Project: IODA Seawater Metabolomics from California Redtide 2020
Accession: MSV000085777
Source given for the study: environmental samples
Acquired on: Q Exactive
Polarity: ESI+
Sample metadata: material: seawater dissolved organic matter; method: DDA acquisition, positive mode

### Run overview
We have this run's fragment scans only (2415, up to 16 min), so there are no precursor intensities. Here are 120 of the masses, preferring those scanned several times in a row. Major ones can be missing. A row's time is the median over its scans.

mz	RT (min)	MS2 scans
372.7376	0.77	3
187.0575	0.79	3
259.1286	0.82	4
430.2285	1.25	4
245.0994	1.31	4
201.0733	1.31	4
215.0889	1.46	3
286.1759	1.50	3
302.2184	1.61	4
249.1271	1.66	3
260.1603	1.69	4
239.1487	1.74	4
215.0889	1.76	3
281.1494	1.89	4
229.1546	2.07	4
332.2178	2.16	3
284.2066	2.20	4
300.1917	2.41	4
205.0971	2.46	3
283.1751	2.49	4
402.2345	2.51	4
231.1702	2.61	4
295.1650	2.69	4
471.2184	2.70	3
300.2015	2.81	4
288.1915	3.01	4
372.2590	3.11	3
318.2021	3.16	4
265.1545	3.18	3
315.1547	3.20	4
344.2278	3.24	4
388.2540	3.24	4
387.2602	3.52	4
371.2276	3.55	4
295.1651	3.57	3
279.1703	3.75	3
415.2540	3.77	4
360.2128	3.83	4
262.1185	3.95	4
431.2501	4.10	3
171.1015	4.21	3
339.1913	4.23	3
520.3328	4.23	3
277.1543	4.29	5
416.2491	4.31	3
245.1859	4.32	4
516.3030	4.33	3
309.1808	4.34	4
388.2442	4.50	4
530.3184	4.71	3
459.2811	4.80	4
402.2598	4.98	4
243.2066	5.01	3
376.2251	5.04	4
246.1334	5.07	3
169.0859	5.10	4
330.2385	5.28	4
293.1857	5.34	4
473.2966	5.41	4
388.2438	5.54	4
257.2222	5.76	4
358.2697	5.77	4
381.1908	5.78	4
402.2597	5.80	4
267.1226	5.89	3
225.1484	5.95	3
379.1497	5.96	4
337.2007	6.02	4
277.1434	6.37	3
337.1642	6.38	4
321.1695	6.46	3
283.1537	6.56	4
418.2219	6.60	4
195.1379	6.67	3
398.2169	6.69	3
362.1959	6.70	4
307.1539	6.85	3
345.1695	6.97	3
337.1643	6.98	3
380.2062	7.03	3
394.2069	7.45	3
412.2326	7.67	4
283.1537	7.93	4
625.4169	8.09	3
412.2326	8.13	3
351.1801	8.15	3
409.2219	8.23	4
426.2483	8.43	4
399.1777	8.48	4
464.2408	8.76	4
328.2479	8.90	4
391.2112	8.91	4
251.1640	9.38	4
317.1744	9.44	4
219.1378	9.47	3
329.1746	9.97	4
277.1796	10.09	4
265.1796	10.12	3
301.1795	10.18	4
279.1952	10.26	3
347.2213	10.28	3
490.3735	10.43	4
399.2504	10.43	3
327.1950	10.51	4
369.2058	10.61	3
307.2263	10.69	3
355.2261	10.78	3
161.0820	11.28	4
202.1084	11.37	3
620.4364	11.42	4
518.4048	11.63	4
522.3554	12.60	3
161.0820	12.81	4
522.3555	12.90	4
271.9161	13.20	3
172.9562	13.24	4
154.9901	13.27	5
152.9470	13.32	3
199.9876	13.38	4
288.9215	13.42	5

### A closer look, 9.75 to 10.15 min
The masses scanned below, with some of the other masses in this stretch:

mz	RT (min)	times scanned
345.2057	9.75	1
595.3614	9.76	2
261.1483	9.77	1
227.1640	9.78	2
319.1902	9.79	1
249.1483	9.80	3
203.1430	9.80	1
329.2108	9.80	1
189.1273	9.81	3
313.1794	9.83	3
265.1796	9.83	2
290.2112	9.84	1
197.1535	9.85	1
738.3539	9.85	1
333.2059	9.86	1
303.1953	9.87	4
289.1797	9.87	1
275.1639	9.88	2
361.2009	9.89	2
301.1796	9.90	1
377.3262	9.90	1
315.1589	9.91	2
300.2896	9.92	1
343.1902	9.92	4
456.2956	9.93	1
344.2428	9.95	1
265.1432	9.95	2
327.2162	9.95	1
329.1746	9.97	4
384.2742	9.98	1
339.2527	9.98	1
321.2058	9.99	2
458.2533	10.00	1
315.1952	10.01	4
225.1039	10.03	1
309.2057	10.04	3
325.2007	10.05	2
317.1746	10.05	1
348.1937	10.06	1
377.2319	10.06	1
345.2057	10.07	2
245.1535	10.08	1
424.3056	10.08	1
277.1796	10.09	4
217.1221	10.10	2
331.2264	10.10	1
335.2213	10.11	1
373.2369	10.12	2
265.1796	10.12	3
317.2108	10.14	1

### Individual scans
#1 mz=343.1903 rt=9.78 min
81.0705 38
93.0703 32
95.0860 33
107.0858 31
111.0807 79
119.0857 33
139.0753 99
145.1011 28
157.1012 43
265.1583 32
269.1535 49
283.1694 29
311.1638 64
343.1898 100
Ion formula C21H27O4+; adduct and structure open. (p = 1.00).
Fragment ions:
m/z 81.0705 C6H9+
m/z 93.0703 C7H9+
m/z 95.0860 C7H11+
m/z 107.0858 C8H11+
m/z 111.0807 C7H11O+
m/z 119.0857 C9H11+
m/z 139.0753 C8H11O2+
m/z 157.1012 C12H13+
m/z 265.1583 C19H21O+
m/z 269.1535 C18H21O2+
m/z 283.1694 C19H23O2+
m/z 311.1638 C20H23O3+
m/z 343.1898 C21H27O4+ (precursor)

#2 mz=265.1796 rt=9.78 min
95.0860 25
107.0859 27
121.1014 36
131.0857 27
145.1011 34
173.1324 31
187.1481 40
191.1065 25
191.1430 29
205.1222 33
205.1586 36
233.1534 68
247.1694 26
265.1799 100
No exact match. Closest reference: Walleminone, C=C1CC(O)C(O)C(C)C(=O)CC2C1CC2(C)C ([M+H-H2O]+ 235.1693), shifted by +30.0106 (+CH2O). Ion formula C16H25O3+. The formula is firmer than the structure.
Fragment ions:
m/z 95.0860 C7H11+
m/z 107.0859 C8H11+
m/z 173.1324 C13H17+
m/z 191.1065 C12H15O2+
m/z 191.1430 C13H19O+
m/z 205.1222 C13H17O2+
m/z 205.1586 C14H21O+
m/z 247.1694 C16H23O2+
m/z 265.1799 C16H25O3+ (precursor)

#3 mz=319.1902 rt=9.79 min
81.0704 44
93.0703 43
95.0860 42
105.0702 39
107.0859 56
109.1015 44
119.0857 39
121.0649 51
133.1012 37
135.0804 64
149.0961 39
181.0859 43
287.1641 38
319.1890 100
Ion formula C19H27O4+; adduct and structure open. (p = 1.00).
Fragment ions:
m/z 81.0704 C6H9+
m/z 93.0703 C7H9+
m/z 95.0860 C7H11+
m/z 105.0702 C8H9+
m/z 107.0859 C8H11+
m/z 109.1015 C8H13+
m/z 119.0857 C9H11+
m/z 121.0649 C8H9O+
m/z 149.0961 C10H13O+
m/z 181.0859 C10H13O3+
m/z 287.1641 C18H23O3+
m/z 319.1890 C19H27O4+ (precursor)

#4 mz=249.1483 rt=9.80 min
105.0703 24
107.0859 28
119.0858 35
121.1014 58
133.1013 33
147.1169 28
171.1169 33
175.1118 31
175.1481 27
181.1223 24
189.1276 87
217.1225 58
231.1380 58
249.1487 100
Ion formula C15H21O3+; adduct and structure open. (p = 1.00).
Fragment ions:
m/z 105.0703 C8H9+
m/z 107.0859 C8H11+
m/z 119.0858 C9H11+
m/z 147.1169 C11H15+
m/z 171.1169 C13H15+
m/z 175.1118 C12H15O+
m/z 175.1481 C13H19+
m/z 181.1223 C11H17O2+
m/z 189.1276 C13H17O+
m/z 217.1225 C14H17O2+
m/z 231.1380 C15H19O2+
m/z 249.1487 C15H21O3+ (precursor)

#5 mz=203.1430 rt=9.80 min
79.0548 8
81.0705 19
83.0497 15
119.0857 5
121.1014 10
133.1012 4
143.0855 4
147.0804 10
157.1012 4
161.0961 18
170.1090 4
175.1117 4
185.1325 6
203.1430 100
Ion formula C14H19O+; adduct and structure open. (p = 1.00).
Fragment ions:
m/z 79.0548 C6H7+
m/z 81.0705 C6H9+
m/z 83.0497 C5H7O+
m/z 119.0857 C9H11+
m/z 143.0855 C11H11+
m/z 147.0804 C10H11O+
m/z 157.1012 C12H13+
m/z 161.0961 C11H13O+
m/z 170.1090 C13H14+•
m/z 175.1117 C12H15O+
m/z 185.1325 C14H17+
m/z 203.1430 C14H19O+ (precursor)

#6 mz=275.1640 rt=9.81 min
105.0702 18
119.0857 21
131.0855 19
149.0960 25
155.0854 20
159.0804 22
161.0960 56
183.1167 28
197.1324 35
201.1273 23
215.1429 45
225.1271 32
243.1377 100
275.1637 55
Ion formula C17H23O3+; adduct and structure open. (p = 0.99).
Fragment ions:
m/z 105.0702 C8H9+
m/z 119.0857 C9H11+
m/z 149.0960 C10H13O+
m/z 155.0854 C12H11+
m/z 159.0804 C11H11O+
m/z 161.0960 C11H13O+
m/z 183.1167 C14H15+
m/z 197.1324 C15H17+
m/z 201.1273 C14H17O+
m/z 215.1429 C15H19O+
m/z 225.1271 C16H17O+
m/z 243.1377 C16H19O2+
m/z 275.1637 C17H23O3+ (precursor)

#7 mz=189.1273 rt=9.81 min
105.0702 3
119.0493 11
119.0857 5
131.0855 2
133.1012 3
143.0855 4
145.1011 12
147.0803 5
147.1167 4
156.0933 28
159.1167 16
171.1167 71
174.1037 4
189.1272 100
Ion formula C13H17O+; adduct and structure open. (p = 1.00).
Fragment ions:
m/z 105.0702 C8H9+
m/z 119.0493 C8H7O+
m/z 119.0857 C9H11+
m/z 143.0855 C11H11+
m/z 147.0803 C10H11O+
m/z 147.1167 C11H15+
m/z 156.0933 C12H12+•
m/z 159.1167 C12H15+
m/z 171.1167 C13H15+
m/z 189.1272 C13H17O+ (precursor)

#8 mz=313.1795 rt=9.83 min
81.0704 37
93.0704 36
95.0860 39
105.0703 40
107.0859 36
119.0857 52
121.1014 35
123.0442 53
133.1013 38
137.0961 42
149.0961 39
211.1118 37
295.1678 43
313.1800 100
Ion formula C20H25O3+; adduct and structure open. (p = 1.00).
Fragment ions:
m/z 81.0704 C6H9+
m/z 93.0704 C7H9+
m/z 95.0860 C7H11+
m/z 105.0703 C8H9+
m/z 107.0859 C8H11+
m/z 119.0857 C9H11+
m/z 123.0442 C7H7O2+
m/z 137.0961 C9H13O+
m/z 149.0961 C10H13O+
m/z 211.1118 C15H15O+
m/z 313.1800 C20H25O3+ (precursor)

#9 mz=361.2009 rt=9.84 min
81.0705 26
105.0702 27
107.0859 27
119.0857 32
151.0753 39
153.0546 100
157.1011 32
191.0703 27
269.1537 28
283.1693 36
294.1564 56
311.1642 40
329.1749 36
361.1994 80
Ion formula C21H29O5+; adduct and structure open. (p = 1.00).
Fragment ions:
m/z 81.0705 C6H9+
m/z 105.0702 C8H9+
m/z 107.0859 C8H11+
m/z 119.0857 C9H11+
m/z 151.0753 C9H11O2+
m/z 153.0546 C8H9O3+
m/z 157.1011 C12H13+
m/z 191.0703 C11H11O3+
m/z 269.1537 C18H21O2+
m/z 283.1693 C19H23O2+
m/z 311.1642 C20H23O3+
m/z 329.1749 C20H25O4+
m/z 361.1994 C21H29O5+ (precursor)

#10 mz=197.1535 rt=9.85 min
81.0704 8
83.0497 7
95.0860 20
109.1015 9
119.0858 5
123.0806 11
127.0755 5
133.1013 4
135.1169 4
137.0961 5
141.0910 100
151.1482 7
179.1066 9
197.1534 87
Ion formula C12H21O2+; adduct and structure open. (p = 1.00).
Fragment ions:
m/z 81.0704 C6H9+
m/z 83.0497 C5H7O+
m/z 95.0860 C7H11+
m/z 109.1015 C8H13+
m/z 119.0858 C9H11+
m/z 123.0806 C8H11O+
m/z 127.0755 C7H11O2+
m/z 135.1169 C10H15+
m/z 137.0961 C9H13O+
m/z 141.0910 C8H13O2+
m/z 151.1482 C11H19+
m/z 197.1534 C12H21O2+ (precursor)

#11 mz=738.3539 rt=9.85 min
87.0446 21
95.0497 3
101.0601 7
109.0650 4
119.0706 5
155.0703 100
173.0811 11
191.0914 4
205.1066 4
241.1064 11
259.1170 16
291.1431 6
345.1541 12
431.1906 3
Ion C33H56NO17+, likely [M+NH4]+ of C33H52O17; structure open. (p = 0.93). Likely class: Carboxylic acids and derivatives.
Fragment ions:
m/z 87.0446 C4H7O2+
m/z 101.0601 C5H9O2+
m/z 119.0706 C5H11O3+
m/z 155.0703 C8H11O3+
m/z 173.0811 C8H13O4+
m/z 205.1066 C9H17O5+
m/z 241.1064 C12H17O5+
m/z 259.1170 C12H19O6+
m/z 291.1431 C13H23O7+
m/z 345.1541 C16H25O8+

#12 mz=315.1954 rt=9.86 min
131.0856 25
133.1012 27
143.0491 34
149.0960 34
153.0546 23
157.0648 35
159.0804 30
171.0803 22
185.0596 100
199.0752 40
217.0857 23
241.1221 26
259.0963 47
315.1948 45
Ion formula C20H27O3+; adduct and structure open. (p = 0.99).
Fragment ions:
m/z 143.0491 C10H7O+
m/z 149.0960 C10H13O+
m/z 153.0546 C8H9O3+
m/z 157.0648 C11H9O+
m/z 159.0804 C11H11O+
m/z 171.0803 C12H11O+
m/z 185.0596 C12H9O2+
m/z 199.0752 C13H11O2+
m/z 217.0857 C13H13O3+
m/z 241.1221 C16H17O2+
m/z 315.1948 C20H27O3+ (precursor)

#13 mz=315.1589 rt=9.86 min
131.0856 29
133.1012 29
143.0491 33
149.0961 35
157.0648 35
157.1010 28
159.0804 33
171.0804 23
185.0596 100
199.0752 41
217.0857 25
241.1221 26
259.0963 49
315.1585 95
Ion formula C19H23O4+; adduct and structure open. (p = 0.99).
Fragment ions:
m/z 143.0491 C10H7O+
m/z 149.0961 C10H13O+
m/z 157.0648 C11H9O+
m/z 157.1010 C12H13+
m/z 159.0804 C11H11O+
m/z 171.0804 C12H11O+
m/z 185.0596 C12H9O2+
m/z 199.0752 C13H11O2+
m/z 217.0857 C13H13O3+
m/z 241.1221 C16H17O2+
m/z 259.0963 C15H15O4+
m/z 315.1585 C19H23O4+ (precursor)

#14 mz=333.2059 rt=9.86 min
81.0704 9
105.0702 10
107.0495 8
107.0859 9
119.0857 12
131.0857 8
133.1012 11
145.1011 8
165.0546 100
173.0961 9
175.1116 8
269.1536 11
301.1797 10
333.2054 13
Ion C20H29O4+, likely [M+H]+ of C20H28O4; structure open. (p = 0.76).
Fragment ions:
m/z 81.0704 C6H9+
m/z 105.0702 C8H9+
m/z 107.0495 C7H7O+
m/z 107.0859 C8H11+
m/z 119.0857 C9H11+
m/z 165.0546 C9H9O3+
m/z 173.0961 C12H13O+
m/z 175.1116 C12H15O+
m/z 269.1536 C18H21O2+
m/z 301.1797 C19H25O3+
m/z 333.2054 C20H29O4+ (precursor)

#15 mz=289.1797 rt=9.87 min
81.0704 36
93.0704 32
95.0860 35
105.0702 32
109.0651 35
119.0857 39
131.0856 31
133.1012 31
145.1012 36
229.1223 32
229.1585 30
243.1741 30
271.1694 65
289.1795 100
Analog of 8-[3-oxo-2-[(E)-pent-2-enyl]cyclopenten-1-yl]octanoic acid (CCC=CCC1=C(CCCCCCCC(=O)O)CCC1=O); mass difference -4.0313, -H4. Likely C18H24O3, observed as [M+H]+. Reads as four fewer hydrogens (two more double bonds or rings). The formula is firmer than the structure.
Fragment ions:
m/z 81.0704 C6H9+
m/z 93.0704 C7H9+
m/z 95.0860 C7H11+
m/z 105.0702 C8H9+
m/z 109.0651 C7H9O+
m/z 119.0857 C9H11+
m/z 229.1223 C15H17O2+
m/z 243.1741 C17H23O+
m/z 271.1694 C18H23O2+
m/z 289.1795 C18H25O3+ (precursor)

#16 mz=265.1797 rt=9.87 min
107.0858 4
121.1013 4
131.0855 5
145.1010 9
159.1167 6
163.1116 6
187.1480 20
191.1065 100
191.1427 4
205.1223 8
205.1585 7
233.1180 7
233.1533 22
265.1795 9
Ion formula C16H25O3+; adduct and structure open. (p = 1.00).
Fragment ions:
m/z 107.0858 C8H11+
m/z 159.1167 C12H15+
m/z 163.1116 C11H15O+
m/z 187.1480 C14H19+
m/z 191.1065 C12H15O2+
m/z 191.1427 C13H19O+
m/z 205.1223 C13H17O2+
m/z 205.1585 C14H21O+
m/z 233.1533 C15H21O2+
m/z 265.1795 C16H25O3+ (precursor)

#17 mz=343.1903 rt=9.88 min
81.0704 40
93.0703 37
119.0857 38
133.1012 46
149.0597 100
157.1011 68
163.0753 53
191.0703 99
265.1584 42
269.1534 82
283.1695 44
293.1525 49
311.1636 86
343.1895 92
Ion formula C21H27O4+; adduct and structure open. (p = 1.00).
Fragment ions:
m/z 81.0704 C6H9+
m/z 93.0703 C7H9+
m/z 119.0857 C9H11+
m/z 149.0597 C9H9O2+
m/z 157.1011 C12H13+
m/z 163.0753 C10H11O2+
m/z 191.0703 C11H11O3+
m/z 265.1584 C19H21O+
m/z 269.1534 C18H21O2+
m/z 283.1695 C19H23O2+
m/z 311.1636 C20H23O3+
m/z 343.1895 C21H27O4+ (precursor)

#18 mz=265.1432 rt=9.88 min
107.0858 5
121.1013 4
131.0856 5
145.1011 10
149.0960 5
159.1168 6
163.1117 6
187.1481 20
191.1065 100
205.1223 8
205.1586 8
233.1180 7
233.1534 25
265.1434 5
Ion C15H21O4+, likely [M+H]+ of C15H20O4; structure open. (p = 0.88).
Fragment ions:
m/z 107.0858 C8H11+
m/z 149.0960 C10H13O+
m/z 159.1168 C12H15+
m/z 163.1117 C11H15O+
m/z 187.1481 C14H19+
m/z 191.1065 C12H15O2+
m/z 205.1223 C13H17O2+
m/z 233.1180 C14H17O3+
m/z 265.1434 C15H21O4+ (precursor)

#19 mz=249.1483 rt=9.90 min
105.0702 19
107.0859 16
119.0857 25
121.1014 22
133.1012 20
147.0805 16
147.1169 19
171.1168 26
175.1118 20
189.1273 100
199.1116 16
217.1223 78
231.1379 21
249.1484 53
Ion formula C15H21O3+; adduct and structure open. (p = 1.00).
Fragment ions:
m/z 105.0702 C8H9+
m/z 107.0859 C8H11+
m/z 119.0857 C9H11+
m/z 147.0805 C10H11O+
m/z 147.1169 C11H15+
m/z 171.1168 C13H15+
m/z 175.1118 C12H15O+
m/z 189.1273 C13H17O+
m/z 199.1116 C14H15O+
m/z 217.1223 C14H17O2+
m/z 231.1379 C15H19O2+
m/z 249.1484 C15H21O3+ (precursor)

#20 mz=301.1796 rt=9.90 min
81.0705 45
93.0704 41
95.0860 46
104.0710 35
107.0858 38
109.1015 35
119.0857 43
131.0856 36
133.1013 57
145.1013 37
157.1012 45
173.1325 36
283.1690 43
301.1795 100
Ion formula C19H25O3+; adduct and structure open. (p = 1.00).
Fragment ions:
m/z 81.0705 C6H9+
m/z 93.0704 C7H9+
m/z 95.0860 C7H11+
m/z 107.0858 C8H11+
m/z 109.1015 C8H13+
m/z 119.0857 C9H11+
m/z 157.1012 C12H13+
m/z 173.1325 C13H17+
m/z 283.1690 C19H23O2+
m/z 301.1795 C19H25O3+ (precursor)

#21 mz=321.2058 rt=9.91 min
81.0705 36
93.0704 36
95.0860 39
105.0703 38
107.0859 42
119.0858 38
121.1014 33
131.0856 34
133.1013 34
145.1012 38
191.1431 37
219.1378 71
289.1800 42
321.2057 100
Ion formula C19H29O4+; adduct and structure open. (p = 1.00).
Fragment ions:
m/z 81.0705 C6H9+
m/z 93.0704 C7H9+
m/z 95.0860 C7H11+
m/z 105.0703 C8H9+
m/z 107.0859 C8H11+
m/z 119.0858 C9H11+
m/z 191.1431 C13H19O+
m/z 219.1378 C14H19O2+
m/z 289.1800 C18H25O3+
m/z 321.2057 C19H29O4+ (precursor)

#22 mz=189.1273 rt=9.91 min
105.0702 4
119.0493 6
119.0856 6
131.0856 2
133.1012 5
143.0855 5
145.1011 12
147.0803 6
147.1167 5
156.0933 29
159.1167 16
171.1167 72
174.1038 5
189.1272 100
Ion formula C13H17O+; adduct and structure open. (p = 1.00).
Fragment ions:
m/z 105.0702 C8H9+
m/z 119.0493 C8H7O+
m/z 119.0856 C9H11+
m/z 143.0855 C11H11+
m/z 147.0803 C10H11O+
m/z 147.1167 C11H15+
m/z 156.0933 C12H12+•
m/z 159.1167 C12H15+
m/z 171.1167 C13H15+
m/z 189.1272 C13H17O+ (precursor)

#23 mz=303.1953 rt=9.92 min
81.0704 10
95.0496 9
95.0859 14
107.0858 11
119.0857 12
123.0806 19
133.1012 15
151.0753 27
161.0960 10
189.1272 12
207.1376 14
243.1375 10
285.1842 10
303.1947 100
Ion formula C19H27O3+; adduct and structure open. (p = 1.00).
Fragment ions:
m/z 81.0704 C6H9+
m/z 95.0496 C6H7O+
m/z 95.0859 C7H11+
m/z 107.0858 C8H11+
m/z 119.0857 C9H11+
m/z 123.0806 C8H11O+
m/z 151.0753 C9H11O2+
m/z 161.0960 C11H13O+
m/z 189.1272 C13H17O+
m/z 207.1376 C13H19O2+
m/z 243.1375 C16H19O2+
m/z 285.1842 C19H25O2+
m/z 303.1947 C19H27O3+ (precursor)

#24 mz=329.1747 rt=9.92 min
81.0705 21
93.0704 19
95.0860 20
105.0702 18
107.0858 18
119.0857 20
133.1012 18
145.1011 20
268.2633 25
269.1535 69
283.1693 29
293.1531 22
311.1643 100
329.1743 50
Ion formula C20H25O4+; adduct and structure open. (p = 1.00).
Fragment ions:
m/z 81.0705 C6H9+
m/z 93.0704 C7H9+
m/z 95.0860 C7H11+
m/z 105.0702 C8H9+
m/z 107.0858 C8H11+
m/z 119.0857 C9H11+
m/z 269.1535 C18H21O2+
m/z 283.1693 C19H23O2+
m/z 293.1531 C20H21O2+
m/z 311.1643 C20H23O3+
m/z 329.1743 C20H25O4+ (precursor)

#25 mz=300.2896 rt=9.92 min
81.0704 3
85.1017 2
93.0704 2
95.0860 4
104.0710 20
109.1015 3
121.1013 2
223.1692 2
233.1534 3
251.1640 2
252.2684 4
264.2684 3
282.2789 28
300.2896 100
Ion C18H38NO2+, likely [M+H]+ of C18H37NO2; structure open. (p = 0.71).
Fragment ions:
m/z 81.0704 C6H9+
m/z 85.1017 C6H13+
m/z 93.0704 C7H9+
m/z 95.0860 C7H11+
m/z 104.0710 C4H10NO2+
m/z 109.1015 C8H13+
m/z 252.2684 C17H34N+
m/z 264.2684 C18H34N+
m/z 282.2789 C18H36NO+
m/z 300.2896 C18H38NO2+ (precursor)

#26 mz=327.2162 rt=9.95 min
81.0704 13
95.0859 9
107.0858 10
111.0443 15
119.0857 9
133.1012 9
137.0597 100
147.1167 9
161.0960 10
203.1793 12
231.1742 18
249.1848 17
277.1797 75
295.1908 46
Ion C18H31O5+, likely [M+H]+ of C18H30O5; structure open. (p = 0.97).
Fragment ions:
m/z 81.0704 C6H9+
m/z 95.0859 C7H11+
m/z 107.0858 C8H11+
m/z 111.0443 C6H7O2+
m/z 119.0857 C9H11+
m/z 137.0597 C8H9O2+
m/z 147.1167 C11H15+
m/z 161.0960 C11H13O+
m/z 203.1793 C15H23+
m/z 231.1742 C16H23O+
m/z 249.1848 C16H25O2+
m/z 277.1797 C17H25O3+
m/z 295.1908 C17H27O4+
Structure candidates for C18H30O5 [M+H]+, most likely first:
11-(2-methoxy-3,4-dimethyl-5-oxofuran-2-yl)undecanoic acid, COC1(CCCCCCCCCCC(=O)O)OC(=O)C(C)=C1C, p=41%
COC(=O)CCCCCCCCCCC1(O)OC(=O)C(C)=C1C, p=11%
not listed, p=48%

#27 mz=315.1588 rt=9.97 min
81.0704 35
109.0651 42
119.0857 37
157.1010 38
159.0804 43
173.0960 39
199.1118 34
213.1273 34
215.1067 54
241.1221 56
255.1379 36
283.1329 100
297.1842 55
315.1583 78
Ion formula C19H23O4+; adduct and structure open. (p = 0.98).
Fragment ions:
m/z 81.0704 C6H9+
m/z 109.0651 C7H9O+
m/z 119.0857 C9H11+
m/z 157.1010 C12H13+
m/z 159.0804 C11H11O+
m/z 173.0960 C12H13O+
m/z 199.1118 C14H15O+
m/z 213.1273 C15H17O+
m/z 215.1067 C14H15O2+
m/z 241.1221 C16H17O2+
m/z 255.1379 C17H19O2+
m/z 283.1329 C18H19O3+
m/z 315.1583 C19H23O4+ (precursor)

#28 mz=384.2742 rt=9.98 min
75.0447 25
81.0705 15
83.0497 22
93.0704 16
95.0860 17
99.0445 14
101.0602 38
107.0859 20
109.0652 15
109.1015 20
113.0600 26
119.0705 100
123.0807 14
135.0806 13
Ion C21H38NO5+, likely [M+NH4]+ of C21H34O5; structure open. (p = 0.87).
Fragment ions:
m/z 75.0447 C3H7O2+
m/z 81.0705 C6H9+
m/z 83.0497 C5H7O+
m/z 93.0704 C7H9+
m/z 95.0860 C7H11+
m/z 99.0445 C5H7O2+
m/z 101.0602 C5H9O2+
m/z 107.0859 C8H11+
m/z 109.0652 C7H9O+
m/z 109.1015 C8H13+
m/z 113.0600 C6H9O2+
m/z 119.0705 C5H11O3+
m/z 123.0807 C8H11O+

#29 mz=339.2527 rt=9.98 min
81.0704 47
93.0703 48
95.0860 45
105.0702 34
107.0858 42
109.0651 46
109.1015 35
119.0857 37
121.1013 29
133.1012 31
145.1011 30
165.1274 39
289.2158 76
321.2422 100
Ion formula C20H35O4+; adduct and structure open. (p = 1.00).
Fragment ions:
m/z 81.0704 C6H9+
m/z 93.0703 C7H9+
m/z 95.0860 C7H11+
m/z 105.0702 C8H9+
m/z 107.0858 C8H11+
m/z 109.0651 C7H9O+
m/z 109.1015 C8H13+
m/z 119.0857 C9H11+
m/z 165.1274 C11H17O+
m/z 289.2158 C19H29O2+
m/z 321.2422 C20H33O3+

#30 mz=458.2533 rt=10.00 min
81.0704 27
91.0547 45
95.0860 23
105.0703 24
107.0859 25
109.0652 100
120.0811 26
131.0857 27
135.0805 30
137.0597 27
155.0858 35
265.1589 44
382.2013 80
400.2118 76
Best ion formula, uncertain: C26H36NO6+. (p = 0.82).
Fragment ions:
m/z 81.0704 C6H9+
m/z 91.0547 C7H7+
m/z 95.0860 C7H11+
m/z 105.0703 C8H9+
m/z 107.0859 C8H11+
m/z 109.0652 C7H9O+
m/z 120.0811 C8H10N+
m/z 137.0597 C8H9O2+
m/z 155.0858 C12H11+
m/z 265.1589 C19H21O+
m/z 382.2013 C23H28NO4+
m/z 400.2118 C23H30NO5+

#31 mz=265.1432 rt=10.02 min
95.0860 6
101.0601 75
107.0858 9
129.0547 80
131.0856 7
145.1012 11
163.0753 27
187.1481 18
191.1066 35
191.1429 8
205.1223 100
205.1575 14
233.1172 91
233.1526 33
Ion C15H21O4+, likely [M+H]+ of C15H20O4; structure open. (p = 0.99).
Fragment ions:
m/z 95.0860 C7H11+
m/z 101.0601 C5H9O2+
m/z 107.0858 C8H11+
m/z 129.0547 C6H9O3+
m/z 163.0753 C10H11O2+
m/z 187.1481 C14H19+
m/z 191.1066 C12H15O2+
m/z 191.1429 C13H19O+
m/z 205.1223 C13H17O2+
m/z 233.1172 C14H17O3+

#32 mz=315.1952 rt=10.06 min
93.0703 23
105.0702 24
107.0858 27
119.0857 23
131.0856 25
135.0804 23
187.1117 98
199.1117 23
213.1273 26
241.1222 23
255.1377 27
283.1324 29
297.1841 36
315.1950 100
Ion formula C20H27O3+; adduct and structure open. (p = 1.00).
Fragment ions:
m/z 93.0703 C7H9+
m/z 105.0702 C8H9+
m/z 107.0858 C8H11+
m/z 119.0857 C9H11+
m/z 187.1117 C13H15O+
m/z 199.1117 C14H15O+
m/z 213.1273 C15H17O+
m/z 241.1222 C16H17O2+
m/z 255.1377 C17H19O2+
m/z 315.1950 C20H27O3+ (precursor)
Structure candidates for C20H26O3 [M+H]+, most likely first:
4-Oxoretinoic acid, CC(C=CC1=C(C)C(=O)CCC1(C)C)=CC=CC(C)=CC(=O)O, p=27%
12-Oxograndiflorenic acid, C=C1CC23CCC4C(C)(C(=O)O)CCCC4(C)C2=CC(=O)C1C3, p=6%
C=C1C(=O)C23CCC1C=C2C(C)(CCC(=O)O)C(C(=C)C)CC3, p=3%
CC(C)c1ccc2c(c1)C(=O)CC1C(C)(C(=O)O)CCCC21C, p=3%
not listed, p=61%

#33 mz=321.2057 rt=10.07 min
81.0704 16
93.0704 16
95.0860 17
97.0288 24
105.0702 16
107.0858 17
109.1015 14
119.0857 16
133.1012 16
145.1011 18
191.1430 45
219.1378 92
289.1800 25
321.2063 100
Ion formula C19H29O4+; adduct and structure open. (p = 1.00).
Fragment ions:
m/z 81.0704 C6H9+
m/z 93.0704 C7H9+
m/z 95.0860 C7H11+
m/z 97.0288 C5H5O2+
m/z 105.0702 C8H9+
m/z 107.0858 C8H11+
m/z 109.1015 C8H13+
m/z 119.0857 C9H11+
m/z 191.1430 C13H19O+
m/z 219.1378 C14H19O2+
m/z 289.1800 C18H25O3+
m/z 321.2063 C19H29O4+ (precursor)

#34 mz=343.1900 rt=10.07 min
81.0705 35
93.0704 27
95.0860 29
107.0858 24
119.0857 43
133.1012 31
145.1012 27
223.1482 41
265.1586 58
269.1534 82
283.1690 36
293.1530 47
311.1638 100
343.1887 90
Ion formula C21H27O4+; adduct and structure open. (p = 1.00).
Fragment ions:
m/z 81.0705 C6H9+
m/z 93.0704 C7H9+
m/z 95.0860 C7H11+
m/z 107.0858 C8H11+
m/z 119.0857 C9H11+
m/z 223.1482 C17H19+
m/z 265.1586 C19H21O+
m/z 269.1534 C18H21O2+
m/z 283.1690 C19H23O2+
m/z 293.1530 C20H21O2+
m/z 311.1638 C20H23O3+
m/z 343.1887 C21H27O4+ (precursor)

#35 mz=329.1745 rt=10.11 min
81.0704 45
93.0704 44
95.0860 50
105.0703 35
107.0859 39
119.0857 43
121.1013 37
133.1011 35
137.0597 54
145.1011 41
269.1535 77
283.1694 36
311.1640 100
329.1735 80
[M+H]+ of C20H24O4; a weak lead is Crocetin, CC(C=CC=C(C)C(=O)O)=CC=CC=C(C)C=CC=C(C)C(=O)O or something close to it. (p = 0.52).
Fragment ions:
m/z 81.0704 C6H9+
m/z 93.0704 C7H9+
m/z 95.0860 C7H11+
m/z 105.0703 C8H9+
m/z 107.0859 C8H11+
m/z 119.0857 C9H11+
m/z 137.0597 C8H9O2+
m/z 269.1535 C18H21O2+
m/z 283.1694 C19H23O2+
m/z 311.1640 C20H23O3+
m/z 329.1735 C20H25O4+ (precursor)
Structure candidates for C20H24O4 [M+H]+, most likely first:
Crocetin, CC(C=CC=C(C)C(=O)O)=CC=CC=C(C)C=CC=C(C)C(=O)O, p=39%
C=C1C2C=CC3(C4CC5C6(C)CCCC5(C(OC6=O)O4)C3C2)C1O, p=5%
C=C1CC23CC1CC=C2C12CCCC(C)(C(=O)O1)C2C3C(=O)OC, p=3%
not listed, p=53%

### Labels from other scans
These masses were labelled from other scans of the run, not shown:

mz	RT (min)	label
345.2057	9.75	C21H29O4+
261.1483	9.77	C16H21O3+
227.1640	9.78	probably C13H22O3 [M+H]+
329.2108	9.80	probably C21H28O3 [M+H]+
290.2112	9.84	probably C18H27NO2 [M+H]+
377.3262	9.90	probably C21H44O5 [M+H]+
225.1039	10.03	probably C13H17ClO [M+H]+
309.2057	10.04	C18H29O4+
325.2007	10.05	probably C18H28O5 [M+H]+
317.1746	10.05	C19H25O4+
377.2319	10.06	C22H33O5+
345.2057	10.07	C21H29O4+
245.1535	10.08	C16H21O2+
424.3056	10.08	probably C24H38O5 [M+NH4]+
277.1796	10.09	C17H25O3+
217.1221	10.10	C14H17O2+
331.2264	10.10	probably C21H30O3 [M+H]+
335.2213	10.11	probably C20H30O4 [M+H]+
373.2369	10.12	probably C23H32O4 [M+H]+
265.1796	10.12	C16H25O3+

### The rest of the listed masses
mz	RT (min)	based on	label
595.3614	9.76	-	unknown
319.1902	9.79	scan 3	C19H27O4+
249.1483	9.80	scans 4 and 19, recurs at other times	C15H21O3+ (perhaps background, or a peak's tail)
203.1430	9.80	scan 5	C14H19O+
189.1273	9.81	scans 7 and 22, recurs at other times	C13H17O+ (perhaps background, or a peak's tail)
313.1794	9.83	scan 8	C20H25O3+
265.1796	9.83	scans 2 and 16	C16H25O3+
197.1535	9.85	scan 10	C12H21O2+
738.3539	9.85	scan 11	probably C33H52O17 [M+NH4]+
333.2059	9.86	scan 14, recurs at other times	probably C20H28O4 [M+H]+ (perhaps background, or a peak's tail)
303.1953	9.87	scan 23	C19H27O3+
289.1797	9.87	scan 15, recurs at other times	probably C18H24O3 [M+H]+ (perhaps background, or a peak's tail)
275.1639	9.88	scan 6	C17H23O3+
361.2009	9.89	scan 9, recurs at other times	C21H29O5+ (perhaps background, or a peak's tail)
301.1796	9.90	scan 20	C19H25O3+
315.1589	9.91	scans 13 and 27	C19H23O4+
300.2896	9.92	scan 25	probably C18H37NO2 [M+H]+
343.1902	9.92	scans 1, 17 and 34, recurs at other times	C21H27O4+ (perhaps background, or a peak's tail)
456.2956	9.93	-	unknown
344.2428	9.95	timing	probably [M+NH4]+ of the molecule that gives 327.2162 (C18H30O5)
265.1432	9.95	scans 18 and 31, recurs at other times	probably C15H20O4 [M+H]+ (perhaps background, or a peak's tail)
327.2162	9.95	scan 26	probably C18H30O5 [M+H]+
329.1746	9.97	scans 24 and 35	tentatively Crocetin or an isomer, C20H24O4 [M+H]+
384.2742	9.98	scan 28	probably C21H34O5 [M+NH4]+
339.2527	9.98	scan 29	C20H35O4+
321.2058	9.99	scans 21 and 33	C19H29O4+
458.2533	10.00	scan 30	tentatively C26H36NO6+
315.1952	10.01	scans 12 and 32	C20H27O3+
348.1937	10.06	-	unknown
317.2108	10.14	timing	probably [M+H-H2O]+ of the molecule that gives 335.2213 (C20H30O4)

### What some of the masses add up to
- At 9.95 min, 2 masses probably come from one molecule, C18H30O5: 327.2162 [M+H]+ and 344.2428 [M+NH4]+.
- At 10.11 min, 2 masses probably come from one molecule, C20H30O4: 335.2213 [M+H]+ and 317.2108 [M+H-H2O]+.